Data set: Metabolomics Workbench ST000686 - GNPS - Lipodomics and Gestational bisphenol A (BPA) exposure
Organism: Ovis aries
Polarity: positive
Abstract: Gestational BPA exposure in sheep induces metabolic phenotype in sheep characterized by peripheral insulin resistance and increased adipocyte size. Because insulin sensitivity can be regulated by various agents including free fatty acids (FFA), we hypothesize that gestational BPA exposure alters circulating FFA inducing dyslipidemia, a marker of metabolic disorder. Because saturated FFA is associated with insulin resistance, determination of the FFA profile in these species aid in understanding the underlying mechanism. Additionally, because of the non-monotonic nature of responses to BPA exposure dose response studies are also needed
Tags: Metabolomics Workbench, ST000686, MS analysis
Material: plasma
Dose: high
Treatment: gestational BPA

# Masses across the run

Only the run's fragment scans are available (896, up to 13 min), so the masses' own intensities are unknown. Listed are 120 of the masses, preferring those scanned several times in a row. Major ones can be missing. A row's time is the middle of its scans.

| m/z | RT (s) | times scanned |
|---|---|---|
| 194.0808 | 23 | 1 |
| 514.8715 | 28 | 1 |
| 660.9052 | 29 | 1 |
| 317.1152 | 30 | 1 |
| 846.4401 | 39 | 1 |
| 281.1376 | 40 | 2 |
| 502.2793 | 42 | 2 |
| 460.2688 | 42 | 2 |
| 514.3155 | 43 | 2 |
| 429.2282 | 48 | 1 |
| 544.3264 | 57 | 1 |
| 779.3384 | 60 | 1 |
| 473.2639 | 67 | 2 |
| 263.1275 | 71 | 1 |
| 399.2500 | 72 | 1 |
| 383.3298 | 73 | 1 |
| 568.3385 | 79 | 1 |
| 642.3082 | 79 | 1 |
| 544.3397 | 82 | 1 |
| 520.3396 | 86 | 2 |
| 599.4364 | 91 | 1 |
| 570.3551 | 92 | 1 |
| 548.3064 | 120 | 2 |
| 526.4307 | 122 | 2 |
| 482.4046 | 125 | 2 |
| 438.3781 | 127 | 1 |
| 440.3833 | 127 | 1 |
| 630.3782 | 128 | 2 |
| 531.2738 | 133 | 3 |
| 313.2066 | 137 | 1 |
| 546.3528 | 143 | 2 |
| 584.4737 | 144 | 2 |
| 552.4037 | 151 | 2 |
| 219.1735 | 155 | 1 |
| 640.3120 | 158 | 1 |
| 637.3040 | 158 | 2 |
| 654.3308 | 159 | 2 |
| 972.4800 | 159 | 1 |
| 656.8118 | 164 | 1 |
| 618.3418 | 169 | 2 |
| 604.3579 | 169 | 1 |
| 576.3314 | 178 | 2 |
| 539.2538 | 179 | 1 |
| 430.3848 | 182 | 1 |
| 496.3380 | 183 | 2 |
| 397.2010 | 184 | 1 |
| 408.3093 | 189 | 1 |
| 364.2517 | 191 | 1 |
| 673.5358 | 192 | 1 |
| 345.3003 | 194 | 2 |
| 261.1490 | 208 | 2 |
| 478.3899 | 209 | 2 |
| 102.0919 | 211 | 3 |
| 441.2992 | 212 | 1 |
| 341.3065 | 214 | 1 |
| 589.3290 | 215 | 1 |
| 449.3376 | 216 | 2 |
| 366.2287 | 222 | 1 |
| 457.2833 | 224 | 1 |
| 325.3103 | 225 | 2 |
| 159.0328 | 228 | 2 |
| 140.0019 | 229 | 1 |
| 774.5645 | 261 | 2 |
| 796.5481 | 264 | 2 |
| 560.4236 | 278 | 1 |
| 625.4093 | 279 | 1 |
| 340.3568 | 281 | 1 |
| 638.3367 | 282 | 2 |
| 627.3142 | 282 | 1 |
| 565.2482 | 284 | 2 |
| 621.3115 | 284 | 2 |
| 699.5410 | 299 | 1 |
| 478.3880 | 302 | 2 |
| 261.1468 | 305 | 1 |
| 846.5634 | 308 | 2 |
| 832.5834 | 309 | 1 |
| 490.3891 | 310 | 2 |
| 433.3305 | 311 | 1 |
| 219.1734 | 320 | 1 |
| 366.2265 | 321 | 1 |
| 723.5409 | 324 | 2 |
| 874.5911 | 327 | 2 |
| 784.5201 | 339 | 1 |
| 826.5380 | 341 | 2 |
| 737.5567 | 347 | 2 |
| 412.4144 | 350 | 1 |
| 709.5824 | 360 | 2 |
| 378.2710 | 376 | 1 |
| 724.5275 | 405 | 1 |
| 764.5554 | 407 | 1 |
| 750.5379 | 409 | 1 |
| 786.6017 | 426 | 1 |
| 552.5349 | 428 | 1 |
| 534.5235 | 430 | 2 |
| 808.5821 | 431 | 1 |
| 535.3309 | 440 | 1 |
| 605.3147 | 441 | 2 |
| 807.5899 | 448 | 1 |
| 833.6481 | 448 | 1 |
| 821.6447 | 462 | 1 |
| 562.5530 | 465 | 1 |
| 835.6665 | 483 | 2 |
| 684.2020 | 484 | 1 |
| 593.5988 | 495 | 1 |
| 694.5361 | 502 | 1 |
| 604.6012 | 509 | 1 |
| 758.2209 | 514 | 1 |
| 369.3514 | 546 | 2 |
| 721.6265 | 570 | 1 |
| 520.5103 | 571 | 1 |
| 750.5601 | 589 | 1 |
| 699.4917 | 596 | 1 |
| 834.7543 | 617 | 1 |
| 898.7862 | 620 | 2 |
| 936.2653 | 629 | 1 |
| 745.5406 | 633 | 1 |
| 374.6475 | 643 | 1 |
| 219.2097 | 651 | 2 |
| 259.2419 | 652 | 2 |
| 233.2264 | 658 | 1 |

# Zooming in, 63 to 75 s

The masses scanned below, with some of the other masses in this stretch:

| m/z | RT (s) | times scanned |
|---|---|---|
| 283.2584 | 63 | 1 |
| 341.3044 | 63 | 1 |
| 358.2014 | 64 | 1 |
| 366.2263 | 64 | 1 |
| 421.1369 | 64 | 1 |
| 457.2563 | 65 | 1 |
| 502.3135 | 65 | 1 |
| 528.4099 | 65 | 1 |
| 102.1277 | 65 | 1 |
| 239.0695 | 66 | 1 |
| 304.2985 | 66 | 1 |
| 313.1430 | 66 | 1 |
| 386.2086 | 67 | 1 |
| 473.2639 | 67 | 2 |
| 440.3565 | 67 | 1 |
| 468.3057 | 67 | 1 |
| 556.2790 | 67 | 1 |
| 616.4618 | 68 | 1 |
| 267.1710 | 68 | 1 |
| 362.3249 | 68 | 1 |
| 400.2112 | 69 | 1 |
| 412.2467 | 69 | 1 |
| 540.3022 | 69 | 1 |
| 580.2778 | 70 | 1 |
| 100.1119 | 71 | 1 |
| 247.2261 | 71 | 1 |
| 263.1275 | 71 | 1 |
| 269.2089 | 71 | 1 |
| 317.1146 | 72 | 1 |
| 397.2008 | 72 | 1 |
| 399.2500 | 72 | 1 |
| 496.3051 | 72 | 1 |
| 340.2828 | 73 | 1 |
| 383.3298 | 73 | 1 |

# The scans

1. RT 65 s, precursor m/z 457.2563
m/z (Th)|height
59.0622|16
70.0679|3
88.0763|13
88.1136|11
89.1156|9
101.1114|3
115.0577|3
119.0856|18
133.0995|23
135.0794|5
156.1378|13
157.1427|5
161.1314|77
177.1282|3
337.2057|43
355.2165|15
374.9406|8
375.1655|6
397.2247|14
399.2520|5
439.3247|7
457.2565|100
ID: Low-mass fragments fit 161.1314 C12H17+, 119.0856 C9H11+, 88.0763 C4H10NO+.

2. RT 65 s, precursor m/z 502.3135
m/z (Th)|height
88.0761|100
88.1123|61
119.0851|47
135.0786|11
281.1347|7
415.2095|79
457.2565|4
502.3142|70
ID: Tentative formulas, best first: C27H45NNaO6+, score 0.12. Low-mass fragments fit 119.0851 C9H11+, 88.1123 C5H14N+, 88.0761 C4H10NO+.

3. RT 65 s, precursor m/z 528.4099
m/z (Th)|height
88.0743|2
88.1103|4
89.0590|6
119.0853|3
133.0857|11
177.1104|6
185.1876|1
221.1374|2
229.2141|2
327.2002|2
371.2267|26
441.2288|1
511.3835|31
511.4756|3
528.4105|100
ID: [M+NH4]+ of C26H54O9; a weak lead is CCCCCCCCCCOCCOCCOCCOCCOCCOCCOCCOCCO or something close to it. Likely class: Organooxygen compounds.
Annotated peaks: 528.4105: precursor; 511.3835: C26H55O9+ (NH3 lost); 371.2267: C16H35O9+ (C10H23N lost); 327.2002: C14H31O8+; 229.2141: C14H29O2+; 221.1374: C10H21O5+; 177.1104: C8H17O4+; 133.0857: C6H13O3+; 119.0853: C9H11+; 89.0590: C4H9O2+

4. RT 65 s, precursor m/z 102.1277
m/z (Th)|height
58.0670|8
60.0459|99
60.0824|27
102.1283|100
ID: Ion formula probably C6H16N+.

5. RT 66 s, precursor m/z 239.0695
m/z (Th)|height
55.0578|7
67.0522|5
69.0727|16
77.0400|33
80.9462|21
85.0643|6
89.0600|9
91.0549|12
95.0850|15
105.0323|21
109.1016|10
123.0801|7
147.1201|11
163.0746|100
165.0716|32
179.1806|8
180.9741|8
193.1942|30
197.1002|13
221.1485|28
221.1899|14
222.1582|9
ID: Ion formula probably C15H11O3+. A better scan would help confirm this.

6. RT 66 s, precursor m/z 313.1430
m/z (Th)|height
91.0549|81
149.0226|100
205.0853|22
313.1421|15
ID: Ion formula C19H21O4+; adduct and structure open.
Annotated peaks: 313.1421: precursor; 205.0853: C12H13O3+ (C7H8O lost); 149.0226: C8H5O3+ (C11H16O lost); 91.0549: C7H7+

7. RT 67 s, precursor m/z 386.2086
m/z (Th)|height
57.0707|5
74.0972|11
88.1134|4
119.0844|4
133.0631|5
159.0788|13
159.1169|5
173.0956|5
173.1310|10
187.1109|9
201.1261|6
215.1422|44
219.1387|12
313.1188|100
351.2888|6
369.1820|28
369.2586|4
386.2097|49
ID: Tentative formulas, best first: C21H28N3O4+, score 0.53; C18H32N3O4S+, score 0.11; C19H33NO5P+, score 0.11. If C21H28N3O4+: fragments: 369.1820 C21H25N2O4+, 313.1188 C17H17N2O4+, 219.1387 C14H19O2+, 215.1422 C15H19O+, 201.1261 C14H17O+, 187.1109 C13H15O+, 173.1310 C13H17+, 173.0956 C12H13O+, 159.1169 C12H15+, 119.0844 C9H11+, 74.0972 C4H12N+, 57.0707 C4H9+. Precursor loses NH3 to 369.1820.

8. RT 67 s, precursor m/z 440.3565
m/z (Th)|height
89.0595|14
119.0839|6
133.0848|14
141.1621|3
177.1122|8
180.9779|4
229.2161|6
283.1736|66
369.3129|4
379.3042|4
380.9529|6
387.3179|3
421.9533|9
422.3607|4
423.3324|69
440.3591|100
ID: [M+NH4]+ of C22H46O7; a weak lead is CCCCCCCCCCOCCOCCOCCOCCOCCOCCO or something close to it. Likely class: Organooxygen compounds.
Annotated peaks: 440.3591: precursor; 423.3324: C22H47O7+ (NH3 lost); 379.3042: C20H43O6+ (C2H7NO lost); 283.1736: C12H27O7+ (C10H23N lost); 229.2161: C14H29O2+; 177.1122: C8H17O4+; 133.0848: C6H13O3+; 89.0595: C4H9O2+

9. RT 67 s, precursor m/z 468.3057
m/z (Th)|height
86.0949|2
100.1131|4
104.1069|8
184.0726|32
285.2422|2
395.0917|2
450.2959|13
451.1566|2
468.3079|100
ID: LPC 14:0, C22H46NO7P, [M+H]+; lysophosphatidylcholine by its class-specific fragments.
Annotated peaks: 468.3079: precursor; 450.2959: C22H45NO6P+ (H2O lost); 285.2422: C17H33O3+ (C5H14NO4P lost); 184.0726: C5H15NO4P+; 104.1069: C5H14NO+

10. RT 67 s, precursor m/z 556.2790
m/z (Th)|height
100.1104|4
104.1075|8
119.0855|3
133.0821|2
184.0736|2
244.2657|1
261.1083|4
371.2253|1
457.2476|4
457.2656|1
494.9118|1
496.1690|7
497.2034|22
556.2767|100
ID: Precursor loses C3H9N to 497.2034. Low-mass fragments fit 119.0855 C9H11+, 104.1075 C5H14NO+.

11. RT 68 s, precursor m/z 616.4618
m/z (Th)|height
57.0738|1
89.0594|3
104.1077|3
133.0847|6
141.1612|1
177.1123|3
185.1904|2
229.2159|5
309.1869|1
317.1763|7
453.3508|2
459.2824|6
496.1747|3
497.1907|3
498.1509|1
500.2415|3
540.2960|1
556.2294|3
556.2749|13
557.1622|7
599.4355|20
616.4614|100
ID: Precursor loses NH3 to 599.4355. Low-mass fragments fit 104.1077 C5H14NO+, 89.0594 C4H9O2+.

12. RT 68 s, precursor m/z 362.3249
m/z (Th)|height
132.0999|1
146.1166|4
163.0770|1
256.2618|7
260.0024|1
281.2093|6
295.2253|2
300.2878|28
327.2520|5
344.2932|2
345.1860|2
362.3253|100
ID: Tentative formulas, best first: C20H44NO4+, score 0.36.

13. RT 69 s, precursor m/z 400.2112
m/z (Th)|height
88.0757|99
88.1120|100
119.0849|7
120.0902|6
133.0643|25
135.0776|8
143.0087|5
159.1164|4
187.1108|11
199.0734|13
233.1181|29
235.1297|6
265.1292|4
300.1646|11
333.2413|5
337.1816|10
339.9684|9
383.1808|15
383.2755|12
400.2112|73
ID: Ion formula probably C23H30NO5+. A better scan would help confirm this.
Annotated peaks: 400.2112: precursor; 233.1181: C14H17O3+ (C9H13NO2 lost); 199.0734: C13H11O2+; 187.1108: C13H15O+; 159.1164: C12H15+; 133.0643: C9H9O+; 119.0849: C9H11+

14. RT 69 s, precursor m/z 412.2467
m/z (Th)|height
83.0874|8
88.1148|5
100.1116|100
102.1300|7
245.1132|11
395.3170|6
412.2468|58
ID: Tentative formulas, best first: C18H39NO7P+, score 0.31. Low-mass fragments fit 100.1116 C6H14N+.

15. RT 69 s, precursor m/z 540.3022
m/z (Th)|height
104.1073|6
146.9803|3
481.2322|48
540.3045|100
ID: Ion C26H48NNaO7P+, likely [M+Na]+ of C26H48NO7P; structure open. Likely class: Glycerophospholipids.
Annotated peaks: 540.3045: precursor; 481.2322: C23H39NaO7P+ (C3H9N lost); 146.9803: C2H5NaO4P+; 104.1073: C5H14NO+

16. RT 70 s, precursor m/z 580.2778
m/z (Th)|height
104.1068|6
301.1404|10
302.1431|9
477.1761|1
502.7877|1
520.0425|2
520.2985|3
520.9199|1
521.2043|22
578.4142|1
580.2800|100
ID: Precursor loses C3H9N to 521.2043. Low-mass fragments fit 104.1068 C5H14NO+.

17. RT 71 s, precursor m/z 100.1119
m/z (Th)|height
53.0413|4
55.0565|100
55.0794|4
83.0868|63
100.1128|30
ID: Ion formula C6H14N+; adduct and structure open. A better scan would help confirm this. Much of the strong signal is not assigned to this ion.

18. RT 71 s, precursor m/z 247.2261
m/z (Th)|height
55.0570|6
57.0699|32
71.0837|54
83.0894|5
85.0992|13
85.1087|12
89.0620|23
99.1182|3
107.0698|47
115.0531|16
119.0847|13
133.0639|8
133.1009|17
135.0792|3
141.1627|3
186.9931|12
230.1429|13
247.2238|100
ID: Low-mass fragments fit 141.1627 C10H21+, 107.0698 C4H11O3+, 57.0699 C4H9+.

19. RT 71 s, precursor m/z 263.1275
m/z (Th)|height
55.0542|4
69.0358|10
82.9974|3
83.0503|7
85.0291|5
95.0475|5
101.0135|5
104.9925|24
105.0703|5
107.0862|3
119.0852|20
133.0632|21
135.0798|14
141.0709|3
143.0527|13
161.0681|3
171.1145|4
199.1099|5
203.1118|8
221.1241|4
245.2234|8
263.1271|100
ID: Ion formula C15H19O4+; adduct and structure open. A better scan would help confirm this.

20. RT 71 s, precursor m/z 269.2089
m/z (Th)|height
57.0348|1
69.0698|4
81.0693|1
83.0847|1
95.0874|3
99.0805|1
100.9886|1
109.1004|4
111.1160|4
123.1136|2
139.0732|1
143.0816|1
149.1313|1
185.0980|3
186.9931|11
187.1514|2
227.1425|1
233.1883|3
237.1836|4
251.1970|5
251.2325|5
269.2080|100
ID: Precursor loses H2O to 251.1970, 2 H2O to 233.1883. Low-mass fragments fit 111.1160 C8H15+, 109.1004 C8H13+, 83.0847 C6H11+, 81.0693 C6H9+, 69.0698 C5H9+.

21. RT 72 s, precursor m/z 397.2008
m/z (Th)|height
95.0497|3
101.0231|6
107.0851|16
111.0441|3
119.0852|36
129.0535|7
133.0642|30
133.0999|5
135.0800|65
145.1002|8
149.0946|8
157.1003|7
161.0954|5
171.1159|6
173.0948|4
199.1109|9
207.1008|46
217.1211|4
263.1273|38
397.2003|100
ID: Ion formula probably C24H29O5+.
Annotated peaks: 397.2003: precursor; 263.1273: C15H19O4+ (C9H10O lost); 217.1211: C14H17O2+ (C10H12O3 lost); 207.1008: C12H15O3+ (C12H14O2 lost); 199.1109: C14H15O+ (C10H14O4 lost); 173.0948: C12H13O+; 171.1159: C13H15+; 161.0954: C11H13O+; 157.1003: C12H13+; 149.0946: C10H13O+; 145.1002: C11H13+; 135.0800: C9H11O+; 133.0999: C10H13+; 133.0642: C9H9O+; 129.0535: C6H9O3+; 119.0852: C9H11+; 111.0441: C6H7O2+; 107.0851: C8H11+; 101.0231: C4H5O3+; 95.0497: C6H7O+
Chance of each structure for C24H30O6 [M+H-H2O]+: Dimethyldibenzylidene sorbitol, Cc1ccc(C2OC3COC(c4ccc(C)c(C)c4)OC3C(C(O)CO)O2)cc1C (10%); Cc1cc(C)cc(C2OC3COC(c4cc(C)cc(C)c4)OC3C(C(O)CO)O2)c1 (3%); none of these (87%)

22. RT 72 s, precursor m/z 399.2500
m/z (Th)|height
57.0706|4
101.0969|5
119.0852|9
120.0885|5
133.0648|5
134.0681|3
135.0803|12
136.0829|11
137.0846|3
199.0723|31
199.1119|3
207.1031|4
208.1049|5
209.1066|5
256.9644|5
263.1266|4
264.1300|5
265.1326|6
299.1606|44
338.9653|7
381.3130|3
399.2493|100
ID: Tentatively Tri(butoxyethyl)phosphate, CCCCOCCOP(=O)(OCCOCCCC)OCCOCCCC (C18H39O7P, [M+H]+). Likely class: Organic phosphoric acids and derivatives.
Annotated peaks: 399.2493: precursor; 299.1606: C12H28O6P+ (C6H12O lost); 199.1119: C14H15O+; 199.0723: C6H16O5P+; 135.0803: C9H11O+; 133.0648: C9H9O+; 119.0852: C9H11+; 57.0706: C4H9+
Chance of each structure for C18H39O7P [M+H]+: Tri(butoxyethyl)phosphate, CCCCOCCOP(=O)(OCCOCCCC)OCCOCCCC (71%); tris[1-(2-methylpropoxy)ethyl] phosphate, CC(C)COC(C)OP(=O)(OC(C)OCC(C)C)OC(C)OCC(C)C (5%); none of these (24%)

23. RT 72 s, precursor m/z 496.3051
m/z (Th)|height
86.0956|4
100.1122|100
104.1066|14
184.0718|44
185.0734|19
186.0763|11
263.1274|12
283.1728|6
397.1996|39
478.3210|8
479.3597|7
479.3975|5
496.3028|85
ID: Low-mass fragments fit 104.1066 C5H14NO+, 100.1122 C6H14N+.

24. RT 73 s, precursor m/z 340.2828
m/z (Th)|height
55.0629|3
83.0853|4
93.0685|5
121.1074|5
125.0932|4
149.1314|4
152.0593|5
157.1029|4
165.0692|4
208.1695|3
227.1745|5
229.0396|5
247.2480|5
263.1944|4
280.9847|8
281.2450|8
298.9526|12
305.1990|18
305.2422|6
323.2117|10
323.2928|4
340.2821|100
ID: Ion formula probably C20H38NO3+. A better scan would help confirm this.

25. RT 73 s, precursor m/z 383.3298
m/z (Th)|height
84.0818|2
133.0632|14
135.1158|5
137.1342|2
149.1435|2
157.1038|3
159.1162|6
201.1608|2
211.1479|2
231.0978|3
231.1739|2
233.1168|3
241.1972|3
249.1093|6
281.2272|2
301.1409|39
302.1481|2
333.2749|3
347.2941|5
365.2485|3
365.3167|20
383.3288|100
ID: Ion formula probably C27H43O+.

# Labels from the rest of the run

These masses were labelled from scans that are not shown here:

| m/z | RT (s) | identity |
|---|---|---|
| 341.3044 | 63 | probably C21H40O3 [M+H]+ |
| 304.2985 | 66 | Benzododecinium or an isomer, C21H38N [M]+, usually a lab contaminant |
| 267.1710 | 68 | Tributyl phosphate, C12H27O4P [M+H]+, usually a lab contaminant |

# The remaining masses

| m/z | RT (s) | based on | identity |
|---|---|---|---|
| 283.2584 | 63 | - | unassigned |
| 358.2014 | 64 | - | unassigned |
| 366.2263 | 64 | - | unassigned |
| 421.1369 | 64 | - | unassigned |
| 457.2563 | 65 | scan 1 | unassigned |
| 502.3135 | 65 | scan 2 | unassigned |
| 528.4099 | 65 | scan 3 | tentatively CCCCCCCCCCOCCOCCOCCOCCOCCOCCOCCOCCO or an isomer, C26H54O9 [M+NH4]+, usually a lab contaminant |
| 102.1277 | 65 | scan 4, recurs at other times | tentatively C6H16N+ (perhaps background, or a peak's tail) |
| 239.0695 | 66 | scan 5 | tentatively C15H11O3+ |
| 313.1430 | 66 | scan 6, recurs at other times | C19H21O4+ (perhaps background, or a peak's tail) |
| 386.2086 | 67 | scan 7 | unassigned |
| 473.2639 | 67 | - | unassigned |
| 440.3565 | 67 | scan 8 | tentatively CCCCCCCCCCOCCOCCOCCOCCOCCOCCO or an isomer, C22H46O7 [M+NH4]+, usually a lab contaminant |
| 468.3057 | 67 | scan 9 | LPC 14:0, C22H46NO7P [M+H]+ |
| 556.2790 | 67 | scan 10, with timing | probably [M+K]+ of the molecule that gives 540.3022 (C26H48NO7P) |
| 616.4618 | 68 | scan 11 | unassigned |
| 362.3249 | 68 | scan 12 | unassigned |
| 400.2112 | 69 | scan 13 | tentatively C23H30NO5+ |
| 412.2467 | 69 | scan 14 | unassigned |
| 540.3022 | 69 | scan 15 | probably C26H48NO7P [M+Na]+ |
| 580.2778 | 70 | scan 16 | unassigned |
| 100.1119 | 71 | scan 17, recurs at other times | probably C6H14N+ (the spectrum may be mixed) (perhaps background, or a peak's tail) |
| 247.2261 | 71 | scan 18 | unassigned |
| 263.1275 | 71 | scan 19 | probably C15H19O4+ |
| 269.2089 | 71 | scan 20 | unassigned |
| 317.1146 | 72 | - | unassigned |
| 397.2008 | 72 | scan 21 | tentatively C24H29O5+ |
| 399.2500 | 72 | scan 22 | tentatively Tri(butoxyethyl)phosphate, C18H39O7P [M+H]+, usually a lab contaminant |
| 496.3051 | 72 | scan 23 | unassigned |
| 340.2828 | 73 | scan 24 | tentatively C20H38NO3+ |
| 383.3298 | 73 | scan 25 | tentatively C27H43O+ |

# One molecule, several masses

- At 69 s, 2 masses probably come from one molecule, C26H48NO7P: 540.3022 [M+Na]+ and 556.2790 [M+K]+.